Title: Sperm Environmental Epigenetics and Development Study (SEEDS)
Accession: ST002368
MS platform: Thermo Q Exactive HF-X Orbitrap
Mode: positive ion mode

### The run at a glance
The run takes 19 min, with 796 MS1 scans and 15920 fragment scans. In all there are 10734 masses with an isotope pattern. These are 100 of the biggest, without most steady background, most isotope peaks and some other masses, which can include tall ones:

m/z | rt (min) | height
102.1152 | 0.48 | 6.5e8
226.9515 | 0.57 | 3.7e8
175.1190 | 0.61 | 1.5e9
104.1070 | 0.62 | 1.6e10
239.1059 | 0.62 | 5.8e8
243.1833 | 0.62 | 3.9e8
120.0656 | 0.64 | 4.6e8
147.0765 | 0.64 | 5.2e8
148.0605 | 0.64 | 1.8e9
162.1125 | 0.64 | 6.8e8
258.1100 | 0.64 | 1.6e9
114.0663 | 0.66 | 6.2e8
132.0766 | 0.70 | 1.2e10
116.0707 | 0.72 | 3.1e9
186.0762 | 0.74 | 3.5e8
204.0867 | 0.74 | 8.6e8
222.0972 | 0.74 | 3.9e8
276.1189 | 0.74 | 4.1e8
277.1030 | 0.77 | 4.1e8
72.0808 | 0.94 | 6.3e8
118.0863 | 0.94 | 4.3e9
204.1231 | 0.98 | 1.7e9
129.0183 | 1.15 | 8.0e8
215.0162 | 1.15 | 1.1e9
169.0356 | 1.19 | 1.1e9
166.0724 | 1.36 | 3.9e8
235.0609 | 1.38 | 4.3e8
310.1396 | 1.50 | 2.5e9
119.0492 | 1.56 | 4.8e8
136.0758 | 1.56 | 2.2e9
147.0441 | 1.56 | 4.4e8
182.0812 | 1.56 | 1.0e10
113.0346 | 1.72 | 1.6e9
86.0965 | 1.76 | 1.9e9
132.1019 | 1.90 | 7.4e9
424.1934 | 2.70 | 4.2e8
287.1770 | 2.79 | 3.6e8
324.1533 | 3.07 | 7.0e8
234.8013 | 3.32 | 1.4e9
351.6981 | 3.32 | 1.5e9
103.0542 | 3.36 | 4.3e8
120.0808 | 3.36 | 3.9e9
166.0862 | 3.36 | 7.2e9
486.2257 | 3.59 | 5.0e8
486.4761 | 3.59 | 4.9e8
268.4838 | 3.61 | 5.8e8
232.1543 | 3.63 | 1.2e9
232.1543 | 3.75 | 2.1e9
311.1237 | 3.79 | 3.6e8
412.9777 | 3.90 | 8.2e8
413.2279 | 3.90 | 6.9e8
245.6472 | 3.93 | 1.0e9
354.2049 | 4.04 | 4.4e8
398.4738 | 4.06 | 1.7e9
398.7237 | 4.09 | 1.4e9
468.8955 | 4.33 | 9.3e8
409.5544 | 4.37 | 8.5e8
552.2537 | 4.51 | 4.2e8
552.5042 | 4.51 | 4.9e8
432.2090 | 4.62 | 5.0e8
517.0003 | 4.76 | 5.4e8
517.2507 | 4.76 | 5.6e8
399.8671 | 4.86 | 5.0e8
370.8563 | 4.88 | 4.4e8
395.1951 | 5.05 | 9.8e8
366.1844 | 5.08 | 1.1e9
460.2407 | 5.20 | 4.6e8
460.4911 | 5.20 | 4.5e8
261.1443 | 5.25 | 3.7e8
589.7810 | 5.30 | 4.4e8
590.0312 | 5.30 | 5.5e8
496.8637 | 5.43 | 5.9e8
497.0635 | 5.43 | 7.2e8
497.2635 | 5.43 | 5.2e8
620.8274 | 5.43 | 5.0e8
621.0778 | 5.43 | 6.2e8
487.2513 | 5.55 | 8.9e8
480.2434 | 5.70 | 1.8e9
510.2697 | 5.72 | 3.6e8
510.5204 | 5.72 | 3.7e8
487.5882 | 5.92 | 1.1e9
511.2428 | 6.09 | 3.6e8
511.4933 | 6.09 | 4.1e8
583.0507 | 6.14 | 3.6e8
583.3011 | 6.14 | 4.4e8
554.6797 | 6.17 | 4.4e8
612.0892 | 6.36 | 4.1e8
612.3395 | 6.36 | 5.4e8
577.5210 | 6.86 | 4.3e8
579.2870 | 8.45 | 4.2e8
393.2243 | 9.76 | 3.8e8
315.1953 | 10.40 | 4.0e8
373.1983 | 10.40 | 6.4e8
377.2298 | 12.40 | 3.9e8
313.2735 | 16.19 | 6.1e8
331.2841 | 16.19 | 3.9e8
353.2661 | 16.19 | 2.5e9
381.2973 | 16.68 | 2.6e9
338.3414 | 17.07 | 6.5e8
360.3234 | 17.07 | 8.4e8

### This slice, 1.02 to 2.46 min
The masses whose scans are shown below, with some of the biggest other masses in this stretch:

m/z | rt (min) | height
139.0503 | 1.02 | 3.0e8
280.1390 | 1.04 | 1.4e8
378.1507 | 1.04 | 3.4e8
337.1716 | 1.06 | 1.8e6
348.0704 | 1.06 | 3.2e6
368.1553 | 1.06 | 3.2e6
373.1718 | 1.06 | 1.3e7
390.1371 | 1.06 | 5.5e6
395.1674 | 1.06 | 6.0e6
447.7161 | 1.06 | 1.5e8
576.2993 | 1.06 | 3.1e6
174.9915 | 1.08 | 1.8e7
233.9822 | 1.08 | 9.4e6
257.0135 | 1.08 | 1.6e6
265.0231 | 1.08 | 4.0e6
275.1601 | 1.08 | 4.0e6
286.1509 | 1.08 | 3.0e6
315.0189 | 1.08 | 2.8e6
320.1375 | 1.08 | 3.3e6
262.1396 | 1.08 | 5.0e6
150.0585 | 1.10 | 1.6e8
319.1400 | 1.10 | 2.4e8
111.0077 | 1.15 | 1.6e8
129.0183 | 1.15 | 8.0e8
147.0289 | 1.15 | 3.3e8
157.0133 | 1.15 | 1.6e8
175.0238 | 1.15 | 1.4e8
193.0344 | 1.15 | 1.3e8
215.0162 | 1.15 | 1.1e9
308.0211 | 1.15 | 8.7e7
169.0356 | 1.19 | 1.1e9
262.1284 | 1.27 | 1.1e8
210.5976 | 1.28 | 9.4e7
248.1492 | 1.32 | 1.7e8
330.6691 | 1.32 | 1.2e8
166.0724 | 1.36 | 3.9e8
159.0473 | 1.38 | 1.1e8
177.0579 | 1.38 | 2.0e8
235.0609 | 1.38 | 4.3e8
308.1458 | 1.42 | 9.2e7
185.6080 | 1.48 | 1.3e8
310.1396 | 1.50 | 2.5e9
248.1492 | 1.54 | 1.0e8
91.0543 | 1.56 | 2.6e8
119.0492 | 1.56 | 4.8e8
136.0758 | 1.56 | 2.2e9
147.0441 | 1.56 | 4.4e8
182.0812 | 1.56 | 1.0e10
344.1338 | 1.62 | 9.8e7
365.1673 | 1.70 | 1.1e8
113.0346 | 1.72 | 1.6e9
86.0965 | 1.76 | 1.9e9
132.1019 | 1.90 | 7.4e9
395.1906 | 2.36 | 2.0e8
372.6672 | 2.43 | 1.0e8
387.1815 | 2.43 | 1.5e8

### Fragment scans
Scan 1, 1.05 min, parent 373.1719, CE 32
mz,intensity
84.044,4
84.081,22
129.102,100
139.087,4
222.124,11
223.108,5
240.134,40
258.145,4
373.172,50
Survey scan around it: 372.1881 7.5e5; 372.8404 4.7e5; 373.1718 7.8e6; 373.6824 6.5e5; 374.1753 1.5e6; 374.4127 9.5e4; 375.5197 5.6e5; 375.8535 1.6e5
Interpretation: The ion is C15H25N4O7+.
Possible structures (probability):
Glu-Lys-Asp, NCCCCC(NC(=O)C(N)CCC(=O)O)C(=O)NC(CC(=O)O)C(=O)O as [M+H-H2O]+: 0.18
NCCCCC(NC(=O)C1CCC(=O)N1)C(=O)NC(CC(=O)O)C(=O)O as [M+H]+ (in silico): 0.05
not listed: 0.77
Peak assignments:
84.044: C4H6NO+
84.081: C5H10N+
129.102: C6H13N2O+
139.087: C7H11N2O+
222.124: C11H16N3O2+
223.108: C11H15N2O3+
240.134: C11H18N3O3+
258.145: C11H20N3O4+
373.172: C15H25N4O7+ (precursor)

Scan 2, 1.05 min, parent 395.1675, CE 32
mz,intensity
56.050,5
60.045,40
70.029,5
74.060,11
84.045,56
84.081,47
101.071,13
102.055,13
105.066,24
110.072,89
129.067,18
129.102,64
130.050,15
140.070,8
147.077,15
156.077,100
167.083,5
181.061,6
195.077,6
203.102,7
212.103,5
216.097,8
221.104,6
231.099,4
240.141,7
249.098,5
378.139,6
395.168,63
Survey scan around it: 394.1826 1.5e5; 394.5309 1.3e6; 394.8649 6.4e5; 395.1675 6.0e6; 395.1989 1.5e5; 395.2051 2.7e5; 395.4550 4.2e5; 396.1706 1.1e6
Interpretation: Likely formula C16H22N6O6 ([M+H]+, ion C16H23N6O6+).
Possible structures for C16H22N6O6 [M+H]+ (probability):
NC(=O)CCC(NC(=O)C(Cc1cnc[nH]1)NC(=O)C1CCC(=O)N1)C(=O)O (in silico): 0.20
not listed: 0.80
Peak assignments:
56.050: C3H6N+
60.045: C2H6NO+
70.029: C3H4NO+
74.060: C3H8NO+
84.045: C4H6NO+
84.081: C5H10N+
101.071: C4H9N2O+
102.055: C4H8NO2+
105.066: C3H9N2O2+
110.072: C5H8N3+
129.102: C6H13N2O+
130.050: C5H8NO3+
140.070: C7H10NO2+
147.077: C5H11N2O3+
156.077: C6H10N3O2+
181.061: C8H9N2O3+
195.077: C9H11N2O3+
203.102: C8H15N2O4+
212.103: C9H14N3O3+
216.097: C8H14N3O4+
221.104: C10H13N4O2+
231.099: C10H11N6O+
249.098: C11H13N4O3+
395.168: C16H23N6O6+ (precursor)

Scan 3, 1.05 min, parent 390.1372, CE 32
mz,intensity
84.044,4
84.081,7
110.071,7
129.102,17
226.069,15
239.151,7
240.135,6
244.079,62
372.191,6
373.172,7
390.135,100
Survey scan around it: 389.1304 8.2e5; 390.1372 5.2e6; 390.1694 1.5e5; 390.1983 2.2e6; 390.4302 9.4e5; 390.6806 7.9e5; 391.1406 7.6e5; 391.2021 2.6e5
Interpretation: Likely formula C14H25NO10 ([M+Na]+, ion C14H25NNaO10+). Class: Organooxygen compounds.
Possible structures for C14H25NO10 [M+Na]+ (probability):
CC(=O)NC1C(O)OC(CO)C(O)C1OC1OC(C)C(O)C(O)C1O: 0.24
CC(=O)NC1C(OC2OC(C)C(O)C(O)C2O)OC(CO)C(O)C1O: 0.11
alpha-Fucp-(1->4)-GlcpNAc, CC(=O)NC1C(O)OC(CO)C(OC2OC(C)C(O)C(O)C2O)C1O: 0.03
not listed: 0.62
Peak assignments:
84.044: C4H6NO+
84.081: C5H10N+
226.069: C8H13NNaO5+
244.079: C8H15NNaO6+
390.135: C14H25NNaO10+ (precursor)

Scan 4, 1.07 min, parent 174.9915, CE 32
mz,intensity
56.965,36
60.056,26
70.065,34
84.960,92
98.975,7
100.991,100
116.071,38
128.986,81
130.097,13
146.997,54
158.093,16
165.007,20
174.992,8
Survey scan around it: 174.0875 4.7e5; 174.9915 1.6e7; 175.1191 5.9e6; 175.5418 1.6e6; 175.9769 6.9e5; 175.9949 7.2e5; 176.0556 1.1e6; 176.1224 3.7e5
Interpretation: Probably not a sample metabolite as such: calcium adduct ion, CaC4H7O5+.

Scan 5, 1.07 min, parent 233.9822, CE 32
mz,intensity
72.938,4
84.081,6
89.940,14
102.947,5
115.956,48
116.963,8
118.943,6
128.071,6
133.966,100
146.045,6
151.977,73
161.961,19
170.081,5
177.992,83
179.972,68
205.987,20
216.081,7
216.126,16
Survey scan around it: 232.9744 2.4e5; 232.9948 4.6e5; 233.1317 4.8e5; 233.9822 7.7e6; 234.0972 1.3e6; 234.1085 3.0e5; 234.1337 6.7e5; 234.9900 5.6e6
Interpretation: Reads as inorganic or metal-containing ion.

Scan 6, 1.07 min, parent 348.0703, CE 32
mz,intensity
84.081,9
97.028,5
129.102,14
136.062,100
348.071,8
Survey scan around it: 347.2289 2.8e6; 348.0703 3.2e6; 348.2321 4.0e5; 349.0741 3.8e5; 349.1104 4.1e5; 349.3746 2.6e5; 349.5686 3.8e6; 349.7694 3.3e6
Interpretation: [M+H]+ of C10H14N5O7P, probably adenosine 5'-monophosphate, Nc1ncnc2c1ncn2C1OC(COP(=O)(O)O)C(O)C1O.
Possible structures for C10H14N5O7P [M+H]+ (probability):
adenosine 5'-monophosphate, Nc1ncnc2c1ncn2C1OC(COP(=O)(O)O)C(O)C1O: 0.80
not listed: 0.20
Peak assignments:
84.081: C5H10N+
97.028: C5H5O2+
129.102: C6H13N2O+
136.062: C5H6N5+ protonated adenine
348.071: C10H15N5O7P+ (precursor)

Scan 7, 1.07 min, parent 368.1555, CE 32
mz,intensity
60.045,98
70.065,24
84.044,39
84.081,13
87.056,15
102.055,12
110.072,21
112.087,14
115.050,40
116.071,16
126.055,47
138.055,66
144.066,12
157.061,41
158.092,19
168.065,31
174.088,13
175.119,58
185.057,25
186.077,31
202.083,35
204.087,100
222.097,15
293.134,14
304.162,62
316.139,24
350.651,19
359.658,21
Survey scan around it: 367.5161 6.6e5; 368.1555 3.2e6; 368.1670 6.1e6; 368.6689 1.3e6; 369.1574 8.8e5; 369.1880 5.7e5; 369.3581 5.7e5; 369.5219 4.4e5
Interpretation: Comes out with scan 3, and together they fit one molecule, C14H25NO10, as [M+Na]+ there and [M+H]+ here. So this ion is probably C14H26NO10+.
Possible structures for C14H25NO10 [M+H]+ (probability):
CC(=O)NC1C(O)OC(CO)C(O)C1OC1OC(C)C(O)C(O)C1O: 0.17
alpha-Fucp-(1->4)-GlcpNAc, CC(=O)NC1C(O)OC(CO)C(OC2OC(C)C(O)C(O)C2O)C1O: 0.06
not listed: 0.77
Peak assignments:
60.045: C2H6NO+
70.065: C4H8N+
84.044: C4H6NO+
84.081: C5H10N+
102.055: C4H8NO2+
116.071: C5H10NO2+
126.055: C6H8NO2+
138.055: C7H8NO2+
144.066: C6H10NO3+
168.065: C8H10NO3+
186.077: C8H12NO4+
204.087: C8H14NO5+
222.097: C8H16NO6+

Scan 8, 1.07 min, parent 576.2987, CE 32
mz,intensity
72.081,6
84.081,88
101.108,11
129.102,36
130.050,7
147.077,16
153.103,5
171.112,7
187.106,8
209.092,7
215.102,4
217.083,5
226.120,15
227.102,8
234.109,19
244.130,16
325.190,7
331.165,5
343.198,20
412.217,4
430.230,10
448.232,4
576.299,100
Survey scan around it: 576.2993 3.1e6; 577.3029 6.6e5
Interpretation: Likely formula C23H41N7O10 ([M+H]+, ion C23H42N7O10+).
Peak assignments:
72.081: C4H10N+
84.081: C5H10N+
101.108: C5H13N2+
129.102: C6H13N2O+
130.050: C5H8NO3+
147.077: C5H11N2O3+
153.103: C8H13N2O+
209.092: C10H13N2O3+
215.102: C9H15N2O4+
226.120: C10H16N3O3+
227.102: C10H15N2O4+
234.109: C8H16N3O5+
430.230: C18H32N5O7+
448.232: C20H30N7O5+
576.299: C23H42N7O10+ (precursor)

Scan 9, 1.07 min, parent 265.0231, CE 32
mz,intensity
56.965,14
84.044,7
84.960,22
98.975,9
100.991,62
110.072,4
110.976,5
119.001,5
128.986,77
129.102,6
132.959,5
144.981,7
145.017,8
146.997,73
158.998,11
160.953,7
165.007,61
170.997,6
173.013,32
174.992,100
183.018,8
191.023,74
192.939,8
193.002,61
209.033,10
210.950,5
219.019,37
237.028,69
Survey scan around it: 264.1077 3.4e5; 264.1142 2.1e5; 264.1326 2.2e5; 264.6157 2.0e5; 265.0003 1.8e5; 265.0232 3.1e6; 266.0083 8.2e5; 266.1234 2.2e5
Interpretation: Probably not a sample metabolite as such: calcium adduct ion, CaC7H13O8+.

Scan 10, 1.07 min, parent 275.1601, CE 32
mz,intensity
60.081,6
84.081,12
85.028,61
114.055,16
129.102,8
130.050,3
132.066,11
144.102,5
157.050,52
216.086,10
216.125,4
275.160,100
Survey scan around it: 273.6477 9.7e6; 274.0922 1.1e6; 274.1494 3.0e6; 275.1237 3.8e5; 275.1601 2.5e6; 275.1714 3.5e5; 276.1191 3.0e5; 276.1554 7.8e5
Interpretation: Likely formula C12H22N2O5 ([M+H]+, ion C12H23N2O5+).
Possible structures for C12H22N2O5 [M+H]+ (probability):
CC(=O)NCCC(=O)OC(CC(=O)[O-])C[N+](C)(C)C (in silico): 0.20
not listed: 0.80
Peak assignments:
60.081: C3H10N+
84.081: C5H10N+
85.028: C4H5O2+
114.055: C5H8NO2+
129.102: C6H13N2O+
130.050: C5H8NO3+
132.066: C5H10NO3+
144.102: C7H14NO2+
157.050: C7H9O4+
216.086: C9H14NO5+ (C3H9N lost)
275.160: C12H23N2O5+ (precursor)

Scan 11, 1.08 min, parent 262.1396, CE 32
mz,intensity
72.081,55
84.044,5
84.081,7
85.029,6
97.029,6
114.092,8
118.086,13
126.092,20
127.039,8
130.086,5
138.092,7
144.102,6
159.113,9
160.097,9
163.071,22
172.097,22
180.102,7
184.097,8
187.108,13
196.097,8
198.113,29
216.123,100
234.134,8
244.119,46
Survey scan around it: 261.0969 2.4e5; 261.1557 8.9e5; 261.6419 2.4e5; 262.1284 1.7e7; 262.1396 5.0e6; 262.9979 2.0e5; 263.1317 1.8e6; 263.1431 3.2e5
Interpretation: Likely formula C10H19N3O5 ([M+H]+, ion C10H20N3O5+). The spectrum may be mixed.

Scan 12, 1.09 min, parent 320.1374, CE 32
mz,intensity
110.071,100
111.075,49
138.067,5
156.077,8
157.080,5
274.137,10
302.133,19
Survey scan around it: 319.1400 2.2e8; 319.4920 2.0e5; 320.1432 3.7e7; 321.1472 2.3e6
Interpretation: Small ions: 156.077 C6H10N3O2+, 138.067 C6H8N3O+, 110.071 C5H8N3+. Possible markers: 110.071 (histidine immonium). The spectrum may be mixed.

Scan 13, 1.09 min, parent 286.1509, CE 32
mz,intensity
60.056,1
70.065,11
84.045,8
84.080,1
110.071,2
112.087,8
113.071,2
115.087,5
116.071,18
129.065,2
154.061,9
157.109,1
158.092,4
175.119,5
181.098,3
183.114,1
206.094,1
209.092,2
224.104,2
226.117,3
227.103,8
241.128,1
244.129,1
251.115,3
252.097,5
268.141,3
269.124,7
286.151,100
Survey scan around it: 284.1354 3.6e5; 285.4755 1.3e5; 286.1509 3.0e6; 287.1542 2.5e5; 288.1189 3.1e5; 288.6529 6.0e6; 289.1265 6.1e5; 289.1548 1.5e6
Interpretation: Likely formula C11H19N5O4 ([M+H]+, ion C11H20N5O4+).
Possible structures for C11H19N5O4 [M+H]+ (probability):
NC(N)=NCCCC(NC(=O)C1CCC(=O)N1)C(=O)O: 0.17
not listed: 0.83
Peak assignments:
70.065: C4H8N+
84.045: C4H6NO+
84.080: C5H10N+
110.071: C5H8N3+
112.087: C5H10N3+
113.071: C5H9N2O+
115.087: C5H11N2O+
116.071: C5H10NO2+
129.065: C5H9N2O2+
154.061: C6H8N3O2+
157.109: C6H13N4O+
158.092: C6H12N3O2+
175.119: C6H15N4O2+
183.114: C9H15N2O2+
206.094: C10H12N3O2+
209.092: C10H13N2O3+ (CH7N3O lost)
224.104: C10H14N3O3+ (CH6N2O lost)
227.103: C10H15N2O4+ (CH5N3 lost)
244.129: C10H18N3O4+ (CH2N2 lost)
251.115: C11H15N4O3+ (H2O + NH3 lost)
268.141: C11H18N5O3+ (H2O lost)
286.151: C11H20N5O4+ (precursor)

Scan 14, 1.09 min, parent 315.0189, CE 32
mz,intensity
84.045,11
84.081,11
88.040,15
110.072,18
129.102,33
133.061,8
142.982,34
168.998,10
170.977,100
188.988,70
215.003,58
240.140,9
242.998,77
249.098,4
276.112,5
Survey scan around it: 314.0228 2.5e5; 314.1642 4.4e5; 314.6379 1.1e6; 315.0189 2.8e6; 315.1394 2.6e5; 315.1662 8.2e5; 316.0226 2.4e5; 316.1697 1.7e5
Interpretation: Small ions: 110.072 C5H8N3+, 88.040 C3H6NO2+, 84.081 C5H10N+, 84.045 C4H6NO+. Possible markers: 110.072 (histidine immonium).

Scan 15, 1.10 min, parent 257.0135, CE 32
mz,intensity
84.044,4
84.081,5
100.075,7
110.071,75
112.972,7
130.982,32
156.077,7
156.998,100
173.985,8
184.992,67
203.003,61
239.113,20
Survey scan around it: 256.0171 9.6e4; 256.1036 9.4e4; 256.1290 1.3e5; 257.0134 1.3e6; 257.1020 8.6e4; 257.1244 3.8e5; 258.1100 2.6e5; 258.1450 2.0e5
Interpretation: Unknown.

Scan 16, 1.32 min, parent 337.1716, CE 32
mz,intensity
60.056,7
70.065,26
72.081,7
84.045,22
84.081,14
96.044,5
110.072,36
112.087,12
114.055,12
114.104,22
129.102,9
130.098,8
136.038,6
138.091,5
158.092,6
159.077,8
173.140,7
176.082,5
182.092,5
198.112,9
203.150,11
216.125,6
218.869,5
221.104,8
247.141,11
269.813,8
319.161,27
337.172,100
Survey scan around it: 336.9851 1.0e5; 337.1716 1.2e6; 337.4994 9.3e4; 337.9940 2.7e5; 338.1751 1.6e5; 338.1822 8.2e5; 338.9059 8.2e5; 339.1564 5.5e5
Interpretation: The ion is C12H25N4O7+. This ion alone may not settle the call.
Peak assignments:
70.065: C4H8N+
72.081: C4H10N+
84.045: C4H6NO+
84.081: C5H10N+
96.044: C5H6NO+
110.072: C5H8N3+
112.087: C5H10N3+
114.055: C5H8NO2+
129.102: C6H13N2O+
130.098: C5H12N3O+
136.038: C5H4N4O+•
138.091: C8H12NO+
158.092: C6H12N3O2+
159.077: C6H11N2O3+
173.140: C7H17N4O+
176.082: C9H10N3O+
182.092: C8H12N3O2+
198.112: C10H16NO3+
203.150: C8H19N4O2+
221.104: C10H13N4O2+
247.141: C9H19N4O4+ (C3H6O3 lost)
319.161: C12H23N4O6+ (H2O lost)
337.172: C12H25N4O7+ (precursor)

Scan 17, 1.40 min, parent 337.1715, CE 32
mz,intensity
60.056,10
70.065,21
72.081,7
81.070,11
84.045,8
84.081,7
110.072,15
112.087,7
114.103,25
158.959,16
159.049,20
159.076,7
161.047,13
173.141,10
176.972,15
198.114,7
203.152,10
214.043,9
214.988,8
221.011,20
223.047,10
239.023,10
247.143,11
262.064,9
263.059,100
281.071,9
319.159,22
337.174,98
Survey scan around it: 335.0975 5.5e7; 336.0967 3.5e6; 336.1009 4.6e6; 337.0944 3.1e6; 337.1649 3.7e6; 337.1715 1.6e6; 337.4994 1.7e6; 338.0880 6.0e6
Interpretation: The ion is C12H25N4O7+. A better scan would help confirm this. The spectrum may be mixed.

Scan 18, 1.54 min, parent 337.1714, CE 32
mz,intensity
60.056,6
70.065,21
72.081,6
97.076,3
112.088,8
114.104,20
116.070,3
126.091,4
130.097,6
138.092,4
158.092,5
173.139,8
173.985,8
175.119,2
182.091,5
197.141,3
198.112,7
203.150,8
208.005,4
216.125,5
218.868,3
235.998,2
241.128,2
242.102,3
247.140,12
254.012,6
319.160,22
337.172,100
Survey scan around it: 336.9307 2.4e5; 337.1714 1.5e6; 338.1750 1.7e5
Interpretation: Likely formula C12H24N4O7 ([M+H]+, ion C12H25N4O7+).
Peak assignments:
70.065: C4H8N+
72.081: C4H10N+
97.076: C5H9N2+
116.070: C5H10NO2+
126.091: C7H12NO+
130.097: C5H12N3O+
138.092: C8H12NO+
158.092: C6H12N3O2+
173.139: C7H17N4O+
175.119: C6H15N4O2+
198.112: C10H16NO3+
203.150: C8H19N4O2+
241.128: C9H21O7+ (C3H4N4 lost)
242.102: C11H16NO5+
247.140: C9H19N4O4+ (C3H6O3 lost)
319.160: C12H23N4O6+ (H2O lost)
337.172: C12H25N4O7+ (precursor)

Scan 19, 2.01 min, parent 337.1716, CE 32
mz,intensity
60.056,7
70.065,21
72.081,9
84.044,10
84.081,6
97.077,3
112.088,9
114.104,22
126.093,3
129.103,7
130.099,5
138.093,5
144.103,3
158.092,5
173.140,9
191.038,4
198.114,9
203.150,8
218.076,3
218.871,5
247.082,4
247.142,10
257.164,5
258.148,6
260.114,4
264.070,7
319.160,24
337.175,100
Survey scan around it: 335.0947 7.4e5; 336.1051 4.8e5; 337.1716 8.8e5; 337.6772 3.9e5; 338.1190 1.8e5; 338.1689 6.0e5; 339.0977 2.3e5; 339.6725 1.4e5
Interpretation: Ranked ion formulas (unconfirmed): C21H22FN2O+ 0.91. The first would be C21H21FN2O as [M+H]+. Under C21H22FN2O+: assigned product ions: 319.160 C21H20FN2+, 129.103 C6H13N2O+, 97.077 C5H9N2+, 84.081 C5H10N+, 84.044 C4H6NO+, 72.081 C4H10N+, 70.065 C4H8N+.

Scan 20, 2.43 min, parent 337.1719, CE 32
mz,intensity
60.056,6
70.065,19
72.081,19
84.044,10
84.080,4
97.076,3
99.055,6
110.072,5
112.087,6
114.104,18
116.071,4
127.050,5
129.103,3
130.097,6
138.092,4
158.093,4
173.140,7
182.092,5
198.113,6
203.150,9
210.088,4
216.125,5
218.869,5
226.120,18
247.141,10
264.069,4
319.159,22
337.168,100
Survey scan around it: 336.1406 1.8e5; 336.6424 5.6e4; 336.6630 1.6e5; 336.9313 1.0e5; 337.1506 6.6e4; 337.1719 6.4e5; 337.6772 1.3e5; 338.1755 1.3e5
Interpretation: Small ions: 173.140 C7H17N4O+, 138.092 C8H12NO+, 130.097 C5H12N3O+, 129.103 C6H13N2O+, 127.050 C5H7N2O2+, 116.071 C5H10NO2+, 112.087 C5H10N3+, 110.072 C5H8N3+, 99.055 C4H7N2O+, 97.076 C5H9N2+, 84.080 C5H10N+, 84.044 C4H6NO+, 72.081 C4H10N+, 70.065 C4H8N+. Possible markers: 110.072 (histidine immonium), 84.080 (lysine or pipecolate immonium), 84.044 (glutamate or glutamine fragment).

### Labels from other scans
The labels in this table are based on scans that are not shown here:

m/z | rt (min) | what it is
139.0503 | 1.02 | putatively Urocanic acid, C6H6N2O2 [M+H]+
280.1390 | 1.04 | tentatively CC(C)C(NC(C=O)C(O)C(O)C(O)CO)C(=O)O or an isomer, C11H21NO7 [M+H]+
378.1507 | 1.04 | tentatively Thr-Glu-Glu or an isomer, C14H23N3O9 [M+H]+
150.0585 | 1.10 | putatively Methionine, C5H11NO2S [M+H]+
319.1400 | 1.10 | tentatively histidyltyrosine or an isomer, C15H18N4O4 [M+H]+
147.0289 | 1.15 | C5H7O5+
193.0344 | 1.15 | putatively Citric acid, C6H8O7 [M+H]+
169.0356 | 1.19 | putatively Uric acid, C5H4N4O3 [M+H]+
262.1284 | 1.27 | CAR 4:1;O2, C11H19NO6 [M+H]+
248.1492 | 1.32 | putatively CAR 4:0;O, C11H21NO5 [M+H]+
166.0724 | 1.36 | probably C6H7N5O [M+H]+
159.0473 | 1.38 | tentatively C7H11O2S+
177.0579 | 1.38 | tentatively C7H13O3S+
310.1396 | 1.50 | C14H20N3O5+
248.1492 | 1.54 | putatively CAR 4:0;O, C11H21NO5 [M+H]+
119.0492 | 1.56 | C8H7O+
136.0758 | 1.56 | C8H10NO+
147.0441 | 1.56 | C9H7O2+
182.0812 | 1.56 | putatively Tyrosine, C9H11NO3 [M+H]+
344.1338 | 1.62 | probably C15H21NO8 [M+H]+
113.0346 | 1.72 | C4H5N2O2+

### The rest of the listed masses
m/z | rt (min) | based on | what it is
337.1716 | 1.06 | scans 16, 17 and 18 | probably C12H24N4O7 [M+H]+
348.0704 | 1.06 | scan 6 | likely adenosine 5'-monophosphate, C10H14N5O7P [M+H]+
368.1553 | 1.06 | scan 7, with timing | probably [M+H]+ of the molecule that gives 390.1371 (C14H25NO10)
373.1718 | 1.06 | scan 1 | C15H25N4O7+
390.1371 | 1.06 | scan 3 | probably C14H25NO10 [M+Na]+
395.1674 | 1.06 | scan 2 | probably C16H22N6O6 [M+H]+
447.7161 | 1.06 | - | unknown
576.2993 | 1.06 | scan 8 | probably C23H41N7O10 [M+H]+
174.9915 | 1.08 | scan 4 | probably a calcium adduct ion
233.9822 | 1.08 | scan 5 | probably an inorganic or metal-containing ion
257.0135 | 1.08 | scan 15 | unknown
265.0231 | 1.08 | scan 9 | probably a calcium adduct ion
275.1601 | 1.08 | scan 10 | probably C12H22N2O5 [M+H]+
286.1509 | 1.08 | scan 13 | probably C11H19N5O4 [M+H]+
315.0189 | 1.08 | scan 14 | unknown
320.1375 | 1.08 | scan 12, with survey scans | probably an isotope peak of 319.1400
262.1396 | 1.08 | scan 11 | probably C10H19N3O5 [M+H]+ (the spectrum may be mixed)
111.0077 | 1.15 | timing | probably [M+H-2H2O]+ of the molecule that gives 147.0289 (C5H6O5)
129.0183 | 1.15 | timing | probably [M+H-H2O]+ of the molecule that gives 147.0289 (C5H6O5)
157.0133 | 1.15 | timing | probably [M+H-2H2O]+ of the molecule that gives 193.0344 (putatively Citric acid)
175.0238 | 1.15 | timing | probably [M+H-H2O]+ of the molecule that gives 193.0344 (putatively Citric acid)
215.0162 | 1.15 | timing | probably [M+Na]+ of the molecule that gives 193.0344 (putatively Citric acid)
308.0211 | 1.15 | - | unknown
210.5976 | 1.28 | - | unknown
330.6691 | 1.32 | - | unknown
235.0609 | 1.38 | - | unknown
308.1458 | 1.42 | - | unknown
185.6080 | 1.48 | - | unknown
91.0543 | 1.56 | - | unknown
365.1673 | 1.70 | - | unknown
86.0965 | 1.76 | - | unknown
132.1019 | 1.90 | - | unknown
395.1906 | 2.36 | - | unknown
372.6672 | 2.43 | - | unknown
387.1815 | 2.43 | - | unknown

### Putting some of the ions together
- At 1.06 min, 2 masses probably come from one molecule, C14H25NO10: 390.1371 [M+Na]+ and 368.1553 [M+H]+.
- At 1.15 min, 4 masses probably come from one molecule, putatively Citric acid (C6H8O7): 193.0344 [M+H]+, 215.0162 [M+Na]+, 175.0238 [M+H-H2O]+ and 157.0133 [M+H-2H2O]+.
- At 1.15 min, 3 masses probably come from one molecule, C5H6O5: 147.0289 [M+H]+, 129.0183 [M+H-H2O]+ and 111.0077 [M+H-2H2O]+.